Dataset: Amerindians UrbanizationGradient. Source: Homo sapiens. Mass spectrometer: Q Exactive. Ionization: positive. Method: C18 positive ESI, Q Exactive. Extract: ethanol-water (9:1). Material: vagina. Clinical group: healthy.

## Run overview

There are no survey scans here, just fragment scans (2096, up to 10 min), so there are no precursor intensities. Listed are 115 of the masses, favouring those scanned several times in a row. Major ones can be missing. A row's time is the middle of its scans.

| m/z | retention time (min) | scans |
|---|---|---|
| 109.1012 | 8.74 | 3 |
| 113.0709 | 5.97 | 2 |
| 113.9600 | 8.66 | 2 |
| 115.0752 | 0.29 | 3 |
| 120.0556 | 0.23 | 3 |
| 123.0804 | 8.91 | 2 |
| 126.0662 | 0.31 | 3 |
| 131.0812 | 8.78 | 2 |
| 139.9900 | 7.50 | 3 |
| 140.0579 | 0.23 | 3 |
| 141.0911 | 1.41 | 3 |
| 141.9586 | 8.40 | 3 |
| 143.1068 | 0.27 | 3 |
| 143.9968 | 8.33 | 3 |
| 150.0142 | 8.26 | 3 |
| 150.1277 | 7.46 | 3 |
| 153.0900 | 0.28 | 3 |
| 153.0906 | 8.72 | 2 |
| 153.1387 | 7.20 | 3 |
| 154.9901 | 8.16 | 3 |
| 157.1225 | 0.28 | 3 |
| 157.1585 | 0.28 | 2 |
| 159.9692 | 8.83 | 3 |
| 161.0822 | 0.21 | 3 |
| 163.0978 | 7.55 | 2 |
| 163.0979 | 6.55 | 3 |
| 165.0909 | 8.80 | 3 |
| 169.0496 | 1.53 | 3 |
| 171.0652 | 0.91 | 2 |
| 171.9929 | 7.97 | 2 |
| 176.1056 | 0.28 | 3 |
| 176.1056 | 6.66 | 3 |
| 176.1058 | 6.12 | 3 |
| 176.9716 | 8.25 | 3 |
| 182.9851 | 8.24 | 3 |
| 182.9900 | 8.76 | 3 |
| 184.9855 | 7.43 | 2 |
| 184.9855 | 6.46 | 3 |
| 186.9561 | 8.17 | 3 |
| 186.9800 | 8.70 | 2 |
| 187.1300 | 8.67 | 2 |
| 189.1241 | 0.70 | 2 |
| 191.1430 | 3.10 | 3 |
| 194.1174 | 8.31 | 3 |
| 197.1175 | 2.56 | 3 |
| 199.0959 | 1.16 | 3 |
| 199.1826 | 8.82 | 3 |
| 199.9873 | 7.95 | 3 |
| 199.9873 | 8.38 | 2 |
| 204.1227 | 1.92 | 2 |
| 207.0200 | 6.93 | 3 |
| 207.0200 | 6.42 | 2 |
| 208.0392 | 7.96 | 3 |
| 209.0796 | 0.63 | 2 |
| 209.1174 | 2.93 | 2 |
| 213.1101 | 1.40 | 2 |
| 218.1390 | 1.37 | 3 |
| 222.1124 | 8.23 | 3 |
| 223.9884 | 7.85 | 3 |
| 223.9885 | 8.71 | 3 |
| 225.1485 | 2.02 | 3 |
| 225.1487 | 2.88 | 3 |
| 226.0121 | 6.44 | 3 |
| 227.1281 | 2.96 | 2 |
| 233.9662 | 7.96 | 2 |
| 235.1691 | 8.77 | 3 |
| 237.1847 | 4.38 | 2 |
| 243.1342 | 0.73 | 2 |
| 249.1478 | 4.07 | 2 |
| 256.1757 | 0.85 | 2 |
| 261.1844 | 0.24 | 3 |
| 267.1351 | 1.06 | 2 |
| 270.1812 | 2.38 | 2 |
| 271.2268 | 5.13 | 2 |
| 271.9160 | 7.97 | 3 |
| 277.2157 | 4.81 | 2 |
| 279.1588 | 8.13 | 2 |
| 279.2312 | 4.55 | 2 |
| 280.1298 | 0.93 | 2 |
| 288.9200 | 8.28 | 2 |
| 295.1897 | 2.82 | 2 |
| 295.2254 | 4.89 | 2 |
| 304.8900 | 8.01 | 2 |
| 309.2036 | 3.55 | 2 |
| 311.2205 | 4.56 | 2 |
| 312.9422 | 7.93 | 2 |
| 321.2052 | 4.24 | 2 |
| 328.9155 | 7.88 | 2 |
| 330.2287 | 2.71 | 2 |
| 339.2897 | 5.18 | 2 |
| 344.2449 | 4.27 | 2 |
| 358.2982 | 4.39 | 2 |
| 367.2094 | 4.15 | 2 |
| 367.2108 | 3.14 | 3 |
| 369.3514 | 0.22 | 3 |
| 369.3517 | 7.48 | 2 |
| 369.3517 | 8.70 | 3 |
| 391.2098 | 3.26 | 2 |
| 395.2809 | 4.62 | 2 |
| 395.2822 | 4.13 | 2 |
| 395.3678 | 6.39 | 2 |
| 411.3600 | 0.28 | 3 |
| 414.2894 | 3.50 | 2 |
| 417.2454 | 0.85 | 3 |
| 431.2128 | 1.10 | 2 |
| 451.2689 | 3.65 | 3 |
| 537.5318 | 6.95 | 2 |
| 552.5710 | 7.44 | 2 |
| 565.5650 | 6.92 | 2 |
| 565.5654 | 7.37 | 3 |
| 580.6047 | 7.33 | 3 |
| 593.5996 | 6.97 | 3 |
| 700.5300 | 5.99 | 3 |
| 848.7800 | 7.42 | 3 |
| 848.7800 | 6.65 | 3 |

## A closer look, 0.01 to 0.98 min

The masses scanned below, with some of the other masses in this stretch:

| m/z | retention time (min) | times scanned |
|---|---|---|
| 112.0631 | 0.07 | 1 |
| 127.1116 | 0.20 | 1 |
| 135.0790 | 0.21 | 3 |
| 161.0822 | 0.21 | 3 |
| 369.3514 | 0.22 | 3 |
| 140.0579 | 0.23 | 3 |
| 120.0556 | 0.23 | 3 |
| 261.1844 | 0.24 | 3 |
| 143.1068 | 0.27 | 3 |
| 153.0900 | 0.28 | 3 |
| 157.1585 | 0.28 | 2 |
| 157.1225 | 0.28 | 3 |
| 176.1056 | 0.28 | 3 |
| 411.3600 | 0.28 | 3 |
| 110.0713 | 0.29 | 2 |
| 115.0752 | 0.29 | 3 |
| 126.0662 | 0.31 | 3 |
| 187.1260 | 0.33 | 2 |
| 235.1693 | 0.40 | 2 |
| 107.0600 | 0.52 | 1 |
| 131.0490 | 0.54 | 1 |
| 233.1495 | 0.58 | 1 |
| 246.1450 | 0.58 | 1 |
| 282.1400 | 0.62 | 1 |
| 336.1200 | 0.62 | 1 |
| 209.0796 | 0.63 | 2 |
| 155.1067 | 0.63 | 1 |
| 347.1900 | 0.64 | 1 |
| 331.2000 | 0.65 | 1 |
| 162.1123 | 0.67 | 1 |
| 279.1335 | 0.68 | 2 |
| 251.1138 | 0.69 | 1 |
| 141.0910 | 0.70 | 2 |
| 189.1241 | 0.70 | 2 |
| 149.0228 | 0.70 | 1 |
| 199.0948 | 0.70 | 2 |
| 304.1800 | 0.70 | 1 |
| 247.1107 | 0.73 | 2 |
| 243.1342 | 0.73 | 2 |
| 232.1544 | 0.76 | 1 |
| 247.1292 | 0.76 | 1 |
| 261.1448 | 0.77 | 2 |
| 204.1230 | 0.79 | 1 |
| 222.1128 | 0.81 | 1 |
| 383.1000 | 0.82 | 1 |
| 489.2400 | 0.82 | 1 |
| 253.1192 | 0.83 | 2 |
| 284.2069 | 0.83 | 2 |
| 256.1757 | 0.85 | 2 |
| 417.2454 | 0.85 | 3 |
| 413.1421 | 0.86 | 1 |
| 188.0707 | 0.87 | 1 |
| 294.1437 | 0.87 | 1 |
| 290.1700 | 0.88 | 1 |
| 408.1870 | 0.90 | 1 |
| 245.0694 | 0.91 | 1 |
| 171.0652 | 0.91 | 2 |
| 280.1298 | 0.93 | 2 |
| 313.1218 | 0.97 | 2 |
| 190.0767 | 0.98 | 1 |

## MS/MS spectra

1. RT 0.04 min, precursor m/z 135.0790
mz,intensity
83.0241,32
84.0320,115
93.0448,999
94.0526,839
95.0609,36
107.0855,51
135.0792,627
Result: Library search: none. No formula scored well. By mass alone: 107.0855 C8H11+, 93.0448 C5H5N2+.

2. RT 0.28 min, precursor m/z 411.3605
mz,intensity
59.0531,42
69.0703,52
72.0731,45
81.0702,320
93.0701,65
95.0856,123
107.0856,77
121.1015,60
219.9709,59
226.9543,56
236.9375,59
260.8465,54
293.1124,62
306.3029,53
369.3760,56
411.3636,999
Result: C29H47O+; most likely C29H46O as [M+H]+. No structure assigned. This scan alone may not settle the call.
Structure candidates for C29H46O [M+H]+, most likely first: 4,4-Dimethylcholesta-8,14,24-trienol, CC(C)=CCCC(C)C1CC=C2C3=C(CCC21C)C1(C)CCC(O)C(C)(C)C1CC3 (26%) | C=C1C(=O)CC2CCC3(C)C4CCC5(C)C(C(C)CCCC(C)C)CCC5C4CC123 (9%) | Calysterol, CC(C)C1=C(CC(C)C2CCC3C4CC=C5CC(O)CCC5(C)C4CCC23C)C1C (7%) | CC1=C(C(C)C)C1CC(C)C1CCC2C3CC=C4CC(O)CCC4(C)C3CCC12C (4%) | not listed (54%)
Fragment ions: 69.0703 C5H9+ | 81.0702 C6H9+ | 93.0701 C7H9+ | 95.0856 C7H11+ | 107.0856 C8H11+ | 411.3636 C29H47O+ (precursor)

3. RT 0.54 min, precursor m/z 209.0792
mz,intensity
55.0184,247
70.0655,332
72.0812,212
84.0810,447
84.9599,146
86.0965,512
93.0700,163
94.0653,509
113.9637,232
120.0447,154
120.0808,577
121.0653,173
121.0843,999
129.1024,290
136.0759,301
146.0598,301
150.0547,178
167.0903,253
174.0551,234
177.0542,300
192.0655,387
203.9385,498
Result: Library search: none. No formula scored well. Neutral losses: CH4O to 177.0542. By mass alone: 93.0700 C7H9+, 72.0812 C4H10N+, 70.0655 C4H8N+, 55.0184 C3H3O+.

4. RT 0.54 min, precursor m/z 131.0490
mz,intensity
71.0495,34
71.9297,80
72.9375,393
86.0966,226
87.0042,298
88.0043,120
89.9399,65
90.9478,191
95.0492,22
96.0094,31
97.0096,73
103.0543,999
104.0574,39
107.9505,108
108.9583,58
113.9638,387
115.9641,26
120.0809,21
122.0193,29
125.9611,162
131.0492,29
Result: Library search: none. No formula scored well. Neutral losses: CO to 103.0543. By mass alone: 103.0543 C8H7+.

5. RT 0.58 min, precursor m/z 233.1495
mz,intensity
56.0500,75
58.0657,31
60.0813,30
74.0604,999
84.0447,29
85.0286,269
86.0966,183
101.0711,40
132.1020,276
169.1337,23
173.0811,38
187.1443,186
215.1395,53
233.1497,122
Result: C10H21N2O4+; most likely C10H20N2O4 as [M+H]+. No structure assigned.
Fragment ions: 56.0500 C3H6N+ | 74.0604 C3H8NO+ | 85.0286 C4H5O2+ | 86.0966 C5H12N+ | 101.0711 C4H9N2O+ | 132.1020 C6H14NO2+ | 187.1443 C9H19N2O2+ loss of CH2O2 | 215.1395 C10H19N2O3+ loss of H2O | 233.1497 C10H21N2O4+ (precursor)

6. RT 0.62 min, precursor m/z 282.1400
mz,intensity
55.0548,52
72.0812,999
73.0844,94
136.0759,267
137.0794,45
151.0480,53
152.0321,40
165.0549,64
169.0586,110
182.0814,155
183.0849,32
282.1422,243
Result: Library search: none. No formula scored well. By mass alone: 72.0812 C4H10N+, 55.0548 C4H7+.

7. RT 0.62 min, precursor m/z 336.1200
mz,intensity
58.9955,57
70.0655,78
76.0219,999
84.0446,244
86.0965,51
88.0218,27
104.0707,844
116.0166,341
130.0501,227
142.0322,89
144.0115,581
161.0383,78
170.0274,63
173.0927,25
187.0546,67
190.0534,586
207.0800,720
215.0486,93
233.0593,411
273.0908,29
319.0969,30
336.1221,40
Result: [M+H]+ of C12H21N3O6S; probably Glutathione ethyl ester, CCOC(=O)CNC(=O)C(CS)NC(=O)CCC(N)C(=O)O or a near isomer.
Fragment ions: 58.9955 C2H3S+ | 70.0655 C4H8N+ | 76.0219 C2H6NS+ | 84.0446 C4H6NO+ | 86.0965 C5H12N+ | 104.0707 C4H10NO2+ | 116.0166 C4H6NOS+ | 130.0501 C5H8NO3+ | 142.0322 C6H8NOS+ | 144.0115 C5H6NO2S+ | 161.0383 C5H9N2O2S+ | 170.0274 C7H8NO2S+ | 187.0546 C7H11N2O2S+ | 190.0534 C7H12NO3S+ | 207.0800 C7H15N2O3S+ | 215.0486 C8H11N2O3S+ | 233.0593 C8H13N2O4S+ | 336.1221 C12H22N3O6S+ (precursor)

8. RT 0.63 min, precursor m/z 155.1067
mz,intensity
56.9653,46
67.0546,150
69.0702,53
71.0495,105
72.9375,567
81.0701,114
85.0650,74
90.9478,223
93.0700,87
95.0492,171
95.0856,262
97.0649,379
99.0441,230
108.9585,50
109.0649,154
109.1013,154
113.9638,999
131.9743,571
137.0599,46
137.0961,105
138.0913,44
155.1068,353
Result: C9H15O2+; most likely C9H14O2 as [M+H]+. No structure assigned. Much of the strong signal is not assigned to this ion.

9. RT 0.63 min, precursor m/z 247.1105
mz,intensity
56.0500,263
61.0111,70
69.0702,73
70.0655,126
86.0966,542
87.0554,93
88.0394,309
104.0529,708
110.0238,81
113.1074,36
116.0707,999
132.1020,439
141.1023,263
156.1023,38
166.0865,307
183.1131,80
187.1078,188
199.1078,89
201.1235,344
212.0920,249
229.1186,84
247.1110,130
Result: Tentatively Methionylproline, CSCCC(N)C(=O)N1CCCC1C(=O)O or a related isomer (C10H18N2O3S, [M+H]+).
Fragment ions: 56.0500 C3H6N+ | 61.0111 C2H5S+ | 69.0702 C5H9+ | 70.0655 C4H8N+ | 86.0966 C5H12N+ | 87.0554 C3H7N2O+ | 88.0394 C3H6NO2+ | 104.0529 C4H10NS+ | 110.0238 C5H4NO2+ | 116.0707 C5H10NO2+ | 132.1020 C6H14NO2+ | 141.1023 C7H13N2O+ | 166.0865 C9H12NO2+ | 183.1131 C9H15N2O2+ loss of CH4OS | 187.1078 C8H15N2O3+ loss of C2H4S | 199.1078 C9H15N2O3+ loss of CH4S | 201.1235 C9H17N2O3+ loss of CH2S | 247.1110 C10H19N2O3S+ (precursor)

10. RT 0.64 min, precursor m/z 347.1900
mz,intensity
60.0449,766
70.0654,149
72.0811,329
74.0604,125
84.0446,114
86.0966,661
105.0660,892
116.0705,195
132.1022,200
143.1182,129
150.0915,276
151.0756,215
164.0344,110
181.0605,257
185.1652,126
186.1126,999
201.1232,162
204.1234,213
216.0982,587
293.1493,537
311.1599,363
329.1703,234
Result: Best ion formula, uncertain: C14H27N4O6+. This scan alone may not settle the call.
Fragment ions: 60.0449 C2H6NO+ | 70.0654 C4H8N+ | 72.0811 C4H10N+ | 74.0604 C3H8NO+ | 84.0446 C4H6NO+ | 86.0966 C5H12N+ | 105.0660 C3H9N2O2+ | 116.0705 C5H10NO2+ | 132.1022 C6H14NO2+ | 143.1182 C7H15N2O+ | 150.0915 C9H12NO+ | 151.0756 C9H11O2+ | 164.0344 C8H6NO3+ | 181.0605 C8H9N2O3+ | 185.1652 C10H21N2O+ | 186.1126 C9H16NO3+ | 201.1232 C9H17N2O3+ | 204.1234 C9H18NO4+ | 216.0982 C8H14N3O4+

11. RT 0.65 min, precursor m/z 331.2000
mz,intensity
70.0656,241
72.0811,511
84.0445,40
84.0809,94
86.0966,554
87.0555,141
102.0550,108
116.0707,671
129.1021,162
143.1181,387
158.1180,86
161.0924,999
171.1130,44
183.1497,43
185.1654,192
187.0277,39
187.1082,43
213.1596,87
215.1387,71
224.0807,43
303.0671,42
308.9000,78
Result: C14H27N4O5+; most likely C14H26N4O5 as [M+H]+. No structure assigned.
Fragment ions: 70.0656 C4H8N+ | 72.0811 C4H10N+ | 84.0445 C4H6NO+ | 84.0809 C5H10N+ | 86.0966 C5H12N+ | 87.0555 C3H7N2O+ | 102.0550 C4H8NO2+ | 116.0707 C5H10NO2+ | 129.1021 C6H13N2O+ | 143.1181 C7H15N2O+ | 158.1180 C8H16NO2+ | 161.0924 C6H13N2O3+ | 171.1130 C8H15N2O2+ | 183.1497 C10H19N2O+ | 185.1654 C10H21N2O+ | 187.1082 C8H15N2O3+ | 213.1596 C11H21N2O2+ | 215.1387 C10H19N2O3+

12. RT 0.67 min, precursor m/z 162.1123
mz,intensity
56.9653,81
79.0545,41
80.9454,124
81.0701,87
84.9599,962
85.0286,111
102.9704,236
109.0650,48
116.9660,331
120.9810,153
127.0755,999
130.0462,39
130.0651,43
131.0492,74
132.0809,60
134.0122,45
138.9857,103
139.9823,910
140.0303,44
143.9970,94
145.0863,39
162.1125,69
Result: C7H16NO3+; most likely C7H12O3 as [M+NH4]+. No structure assigned. Much of the strong signal is not assigned to this ion.

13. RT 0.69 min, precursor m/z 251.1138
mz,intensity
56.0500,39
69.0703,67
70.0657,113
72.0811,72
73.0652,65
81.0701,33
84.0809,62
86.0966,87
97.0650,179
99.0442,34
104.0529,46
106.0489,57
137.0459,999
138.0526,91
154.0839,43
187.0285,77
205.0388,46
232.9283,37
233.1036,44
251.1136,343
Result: C11H15N4O3+; most likely C11H14N4O3 as [M+H]+. No structure assigned.
Structure candidates for C11H14N4O3 [M+H]+, most likely first: O=C(O)CCCCCn1cnc2c(=O)[nH]cnc21 (in silico) (18%) | Aristeromycin M, CC1CC(n2cnc3c(=O)[nH]cnc32)C(O)C1O (6%) | not listed (76%)
Fragment ions: 69.0703 C5H9+ | 70.0657 C4H8N+ | 72.0811 C4H10N+ | 73.0652 C4H9O+ | 84.0809 C5H10N+ | 86.0966 C5H12N+ | 97.0650 C6H9O+ | 137.0459 C5H5N4O+ | 233.1036 C11H13N4O2+ loss of H2O | 251.1136 C11H15N4O3+ (precursor)

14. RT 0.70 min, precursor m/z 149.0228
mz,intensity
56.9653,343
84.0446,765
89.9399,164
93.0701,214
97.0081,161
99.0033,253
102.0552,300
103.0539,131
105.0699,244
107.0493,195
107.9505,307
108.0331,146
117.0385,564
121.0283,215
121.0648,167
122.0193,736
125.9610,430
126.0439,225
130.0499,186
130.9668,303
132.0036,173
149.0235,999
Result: Best ion formula, uncertain: C8H5O3+. Possibly formed in the source. Much of the strong signal is not assigned to this ion.

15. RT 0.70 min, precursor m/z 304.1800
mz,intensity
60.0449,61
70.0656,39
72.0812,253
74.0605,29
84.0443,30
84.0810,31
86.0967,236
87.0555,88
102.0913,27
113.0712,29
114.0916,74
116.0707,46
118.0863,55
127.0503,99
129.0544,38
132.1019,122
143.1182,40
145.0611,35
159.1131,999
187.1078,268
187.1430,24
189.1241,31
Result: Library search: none. No formula scored well. By mass alone: 127.0503 C5H7N2O2+, 118.0863 C5H12NO2+, 87.0555 C3H7N2O+, 86.0967 C5H12N+, 72.0812 C4H10N+, 60.0449 C2H6NO+.

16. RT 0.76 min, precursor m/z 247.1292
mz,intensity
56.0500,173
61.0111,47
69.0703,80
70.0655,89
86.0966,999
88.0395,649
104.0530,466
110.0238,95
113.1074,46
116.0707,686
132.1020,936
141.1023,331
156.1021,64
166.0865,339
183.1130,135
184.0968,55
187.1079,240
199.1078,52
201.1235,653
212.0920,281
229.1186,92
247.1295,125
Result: Tentatively Asp-Ile, CCC(C)C(NC(=O)C(N)CC(=O)O)C(=O)O or a related isomer (C10H18N2O5, [M+H]+).
Fragment ions: 56.0500 C3H6N+ | 69.0703 C5H9+ | 70.0655 C4H8N+ | 86.0966 C5H12N+ | 88.0395 C3H6NO2+ | 110.0238 C5H4NO2+ | 113.1074 C6H13N2+ | 116.0707 C5H10NO2+ | 132.1020 C6H14NO2+ | 141.1023 C7H13N2O+ | 156.1021 C8H14NO2+ loss of C2H5NO3 | 166.0865 C9H12NO2+ | 183.1130 C9H15N2O2+ loss of CH2O2 + H2O | 184.0968 C9H14NO3+ loss of CH5NO2 | 187.1079 C8H15N2O3+ loss of C2H4O2 | 199.1078 C9H15N2O3+ loss of CH4O2 | 201.1235 C9H17N2O3+ loss of CH2O2 | 212.0920 C10H14NO4+ loss of H2O + NH3 | 229.1186 C10H17N2O4+ loss of H2O | 247.1295 C10H19N2O5+ (precursor)

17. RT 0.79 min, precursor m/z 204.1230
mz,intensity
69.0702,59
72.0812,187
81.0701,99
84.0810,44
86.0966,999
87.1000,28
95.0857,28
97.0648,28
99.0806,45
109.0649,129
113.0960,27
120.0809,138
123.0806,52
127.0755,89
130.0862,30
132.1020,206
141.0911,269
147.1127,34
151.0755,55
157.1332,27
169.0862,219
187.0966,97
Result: Composition C9H18NO4+; not identified further.
Fragment ions: 69.0702 C5H9+ | 81.0701 C6H9+ | 99.0806 C6H11O+ | 109.0649 C7H9O+ | 127.0755 C7H11O2+ loss of C2H7NO2 | 141.0911 C8H13O2+ loss of CH5NO2 | 151.0755 C9H11O2+ loss of 2 H2O + NH3 | 169.0862 C9H13O3+ loss of H2O + NH3 | 187.0966 C9H15O4+ loss of NH3

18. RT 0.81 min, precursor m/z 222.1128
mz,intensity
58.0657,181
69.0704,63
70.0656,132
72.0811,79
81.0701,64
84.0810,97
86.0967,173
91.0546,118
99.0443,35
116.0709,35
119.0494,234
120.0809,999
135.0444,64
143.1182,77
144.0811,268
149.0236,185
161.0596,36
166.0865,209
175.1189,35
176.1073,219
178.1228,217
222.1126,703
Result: C12H16NO3+; most likely C12H15NO3 as [M+H]+. No structure assigned.
Fragment ions: 58.0657 C3H8N+ | 69.0704 C5H9+ | 70.0656 C4H8N+ | 72.0811 C4H10N+ | 81.0701 C6H9+ | 84.0810 C5H10N+ | 86.0967 C5H12N+ | 91.0546 C7H7+ | 119.0494 C8H7O+ | 120.0809 C8H10N+ | 135.0444 C8H7O2+ loss of C4H9NO | 144.0811 C10H10N+ loss of C2H6O3 | 149.0236 C8H5O3+ loss of C4H11N | 166.0865 C9H12NO2+ loss of C3H4O | 176.1073 C11H14NO+ loss of CH2O2 | 178.1228 C11H16NO+ loss of CO2 | 222.1126 C12H16NO3+ (precursor)

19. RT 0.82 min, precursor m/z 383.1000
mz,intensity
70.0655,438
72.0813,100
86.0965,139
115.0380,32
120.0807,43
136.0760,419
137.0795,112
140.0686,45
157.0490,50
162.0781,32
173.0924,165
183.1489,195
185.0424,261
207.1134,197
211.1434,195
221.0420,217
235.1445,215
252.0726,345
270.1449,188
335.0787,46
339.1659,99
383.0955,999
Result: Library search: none. No formula scored well. By mass alone: 120.0807 C8H10N+, 86.0965 C5H12N+, 72.0813 C4H10N+, 70.0655 C4H8N+.

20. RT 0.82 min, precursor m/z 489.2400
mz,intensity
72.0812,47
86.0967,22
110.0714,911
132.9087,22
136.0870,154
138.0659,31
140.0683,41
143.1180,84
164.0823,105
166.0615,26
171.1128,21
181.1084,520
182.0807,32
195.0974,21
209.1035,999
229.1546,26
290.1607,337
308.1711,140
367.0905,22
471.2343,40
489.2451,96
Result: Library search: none. Tentative formulas, best first: C17H37N4O12+ 0.16.

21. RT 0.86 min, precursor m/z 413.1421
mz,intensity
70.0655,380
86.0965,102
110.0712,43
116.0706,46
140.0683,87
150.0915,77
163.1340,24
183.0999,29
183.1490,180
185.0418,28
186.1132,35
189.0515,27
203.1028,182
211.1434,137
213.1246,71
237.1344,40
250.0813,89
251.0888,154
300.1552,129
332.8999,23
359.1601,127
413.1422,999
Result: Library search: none. No formula scored well. Neutral losses: C6H10O5 to 251.0888. By mass alone: 163.1340 C8H19O3+, 116.0706 C5H10NO2+, 86.0965 C5H12N+, 70.0655 C4H8N+.

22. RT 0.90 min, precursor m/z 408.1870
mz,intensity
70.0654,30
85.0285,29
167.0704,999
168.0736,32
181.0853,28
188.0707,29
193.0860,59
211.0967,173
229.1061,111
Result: Tentatively COc1cc(CC(O)CO)cc(OC)c1OC1OC(CO)C(O)C(O)C1O or a related isomer (C17H26O10, [M+NH4]+).
Fragment ions: 167.0704 C9H11O3+ | 193.0860 C11H13O3+ | 211.0967 C11H15O4+ | 229.1061 C11H17O5+

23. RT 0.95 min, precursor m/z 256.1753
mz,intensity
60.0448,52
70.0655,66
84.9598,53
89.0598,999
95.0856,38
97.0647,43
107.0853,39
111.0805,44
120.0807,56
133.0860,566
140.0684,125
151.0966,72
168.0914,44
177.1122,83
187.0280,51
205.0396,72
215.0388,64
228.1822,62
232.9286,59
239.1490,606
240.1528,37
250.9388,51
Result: [M+NH4]+ of C10H22O6, probably pentaethylene glycol, OCCOCCOCCOCCOCCO.
Structure candidates for C10H22O6 [M+NH4]+, most likely first: pentaethylene glycol, OCCOCCOCCOCCOCCO (87%) | not listed (13%)
Fragment ions: 89.0598 C4H9O2+ (piece *CCOCCO) | 97.0647 C6H9O+ | 111.0805 C7H11O+ | 151.0966 C6H15O4+ (piece *OCCOCCOCCO) | 177.1122 C8H17O4+ (piece *CCOCCOCCOCCO) | 239.1490 C10H23O6+ loss of NH3

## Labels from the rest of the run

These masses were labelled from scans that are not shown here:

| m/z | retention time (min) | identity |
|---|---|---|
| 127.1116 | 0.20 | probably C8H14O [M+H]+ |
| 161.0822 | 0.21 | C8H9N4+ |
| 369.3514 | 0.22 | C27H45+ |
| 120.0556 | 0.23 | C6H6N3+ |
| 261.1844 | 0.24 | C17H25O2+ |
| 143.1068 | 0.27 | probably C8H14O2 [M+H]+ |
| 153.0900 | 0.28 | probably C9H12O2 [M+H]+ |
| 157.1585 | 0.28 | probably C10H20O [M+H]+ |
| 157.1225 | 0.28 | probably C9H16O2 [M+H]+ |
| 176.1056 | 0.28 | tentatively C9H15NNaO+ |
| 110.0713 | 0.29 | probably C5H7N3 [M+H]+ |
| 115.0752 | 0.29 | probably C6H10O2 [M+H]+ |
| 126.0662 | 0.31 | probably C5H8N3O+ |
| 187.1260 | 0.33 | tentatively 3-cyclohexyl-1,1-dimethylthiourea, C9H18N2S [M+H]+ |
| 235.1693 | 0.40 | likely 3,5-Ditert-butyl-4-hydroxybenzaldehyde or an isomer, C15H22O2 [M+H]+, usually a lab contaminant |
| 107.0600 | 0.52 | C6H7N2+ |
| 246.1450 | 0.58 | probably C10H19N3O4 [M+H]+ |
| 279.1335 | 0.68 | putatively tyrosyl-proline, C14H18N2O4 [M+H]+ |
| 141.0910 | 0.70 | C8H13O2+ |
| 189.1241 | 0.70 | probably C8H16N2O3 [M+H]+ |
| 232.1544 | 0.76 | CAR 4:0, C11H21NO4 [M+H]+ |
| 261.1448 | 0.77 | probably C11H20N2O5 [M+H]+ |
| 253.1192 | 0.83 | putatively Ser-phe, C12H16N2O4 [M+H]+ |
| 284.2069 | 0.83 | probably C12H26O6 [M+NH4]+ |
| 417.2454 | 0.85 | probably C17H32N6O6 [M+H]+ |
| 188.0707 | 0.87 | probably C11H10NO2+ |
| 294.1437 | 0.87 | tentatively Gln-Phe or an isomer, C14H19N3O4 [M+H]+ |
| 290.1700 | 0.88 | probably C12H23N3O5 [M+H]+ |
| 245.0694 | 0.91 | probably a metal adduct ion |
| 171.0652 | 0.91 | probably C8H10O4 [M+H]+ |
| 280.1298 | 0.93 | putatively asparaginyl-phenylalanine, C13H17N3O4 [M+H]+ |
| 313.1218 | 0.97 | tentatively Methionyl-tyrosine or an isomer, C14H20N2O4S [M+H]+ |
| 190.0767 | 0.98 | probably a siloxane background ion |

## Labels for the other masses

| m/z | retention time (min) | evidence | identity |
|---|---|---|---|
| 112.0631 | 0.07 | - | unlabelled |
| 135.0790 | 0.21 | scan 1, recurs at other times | unlabelled (perhaps background, or a peak's tail) |
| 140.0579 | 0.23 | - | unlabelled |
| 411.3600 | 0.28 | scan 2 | probably C29H46O [M+H]+ |
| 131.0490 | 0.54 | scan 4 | unlabelled |
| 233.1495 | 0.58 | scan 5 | probably C10H20N2O4 [M+H]+ |
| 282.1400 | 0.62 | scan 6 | unlabelled |
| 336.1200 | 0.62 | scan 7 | likely Glutathione ethyl ester or an isomer, C12H21N3O6S [M+H]+ |
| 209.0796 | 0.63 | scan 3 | unlabelled |
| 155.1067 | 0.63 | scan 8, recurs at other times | probably C9H14O2 [M+H]+ (the spectrum may be mixed) (perhaps background, or a peak's tail) |
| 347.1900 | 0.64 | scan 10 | tentatively C14H27N4O6+ |
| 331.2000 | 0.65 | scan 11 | probably C14H26N4O5 [M+H]+ |
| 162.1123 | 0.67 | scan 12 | probably C7H12O3 [M+NH4]+ (the spectrum may be mixed) |
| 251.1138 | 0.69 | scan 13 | probably C11H14N4O3 [M+H]+ |
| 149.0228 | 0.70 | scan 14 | tentatively C8H5O3+ (the spectrum may be mixed) |
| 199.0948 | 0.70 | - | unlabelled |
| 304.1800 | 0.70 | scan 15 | unlabelled |
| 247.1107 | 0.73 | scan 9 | tentatively Methionylproline or an isomer, C10H18N2O3S [M+H]+ |
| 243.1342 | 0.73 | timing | probably [M+H-H2O]+ of the molecule that gives 261.1448 (C11H20N2O5) |
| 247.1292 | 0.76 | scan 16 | tentatively Asp-Ile or an isomer, C10H18N2O5 [M+H]+ |
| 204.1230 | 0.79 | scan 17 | C9H18NO4+ |
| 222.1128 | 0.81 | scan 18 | probably C12H15NO3 [M+H]+ |
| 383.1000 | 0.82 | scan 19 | unlabelled |
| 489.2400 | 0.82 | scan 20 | unlabelled |
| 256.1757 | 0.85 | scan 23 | likely pentaethylene glycol, C10H22O6 [M+NH4]+, usually a lab contaminant |
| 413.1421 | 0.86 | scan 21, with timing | probably [M+Na]+ of the molecule that gives 408.1870 (tentatively COc1cc(CC(O)CO)cc(OC)c1OC1OC(CO)C(O)C(O)C1O or an isomer) |
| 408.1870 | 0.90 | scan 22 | tentatively COc1cc(CC(O)CO)cc(OC)c1OC1OC(CO)C(O)C(O)C1O or an isomer, C17H26O10 [M+NH4]+ |

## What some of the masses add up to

- At 0.77 min, 2 masses probably come from one molecule, C11H20N2O5: 261.1448 [M+H]+ and 243.1342 [M+H-H2O]+.
- At 0.90 min, 2 masses probably come from one molecule, tentatively COc1cc(CC(O)CO)cc(OC)c1OC1OC(CO)C(O)C(O)C1O or an isomer (C17H26O10): 408.1870 [M+NH4]+ and 413.1421 [M+Na]+.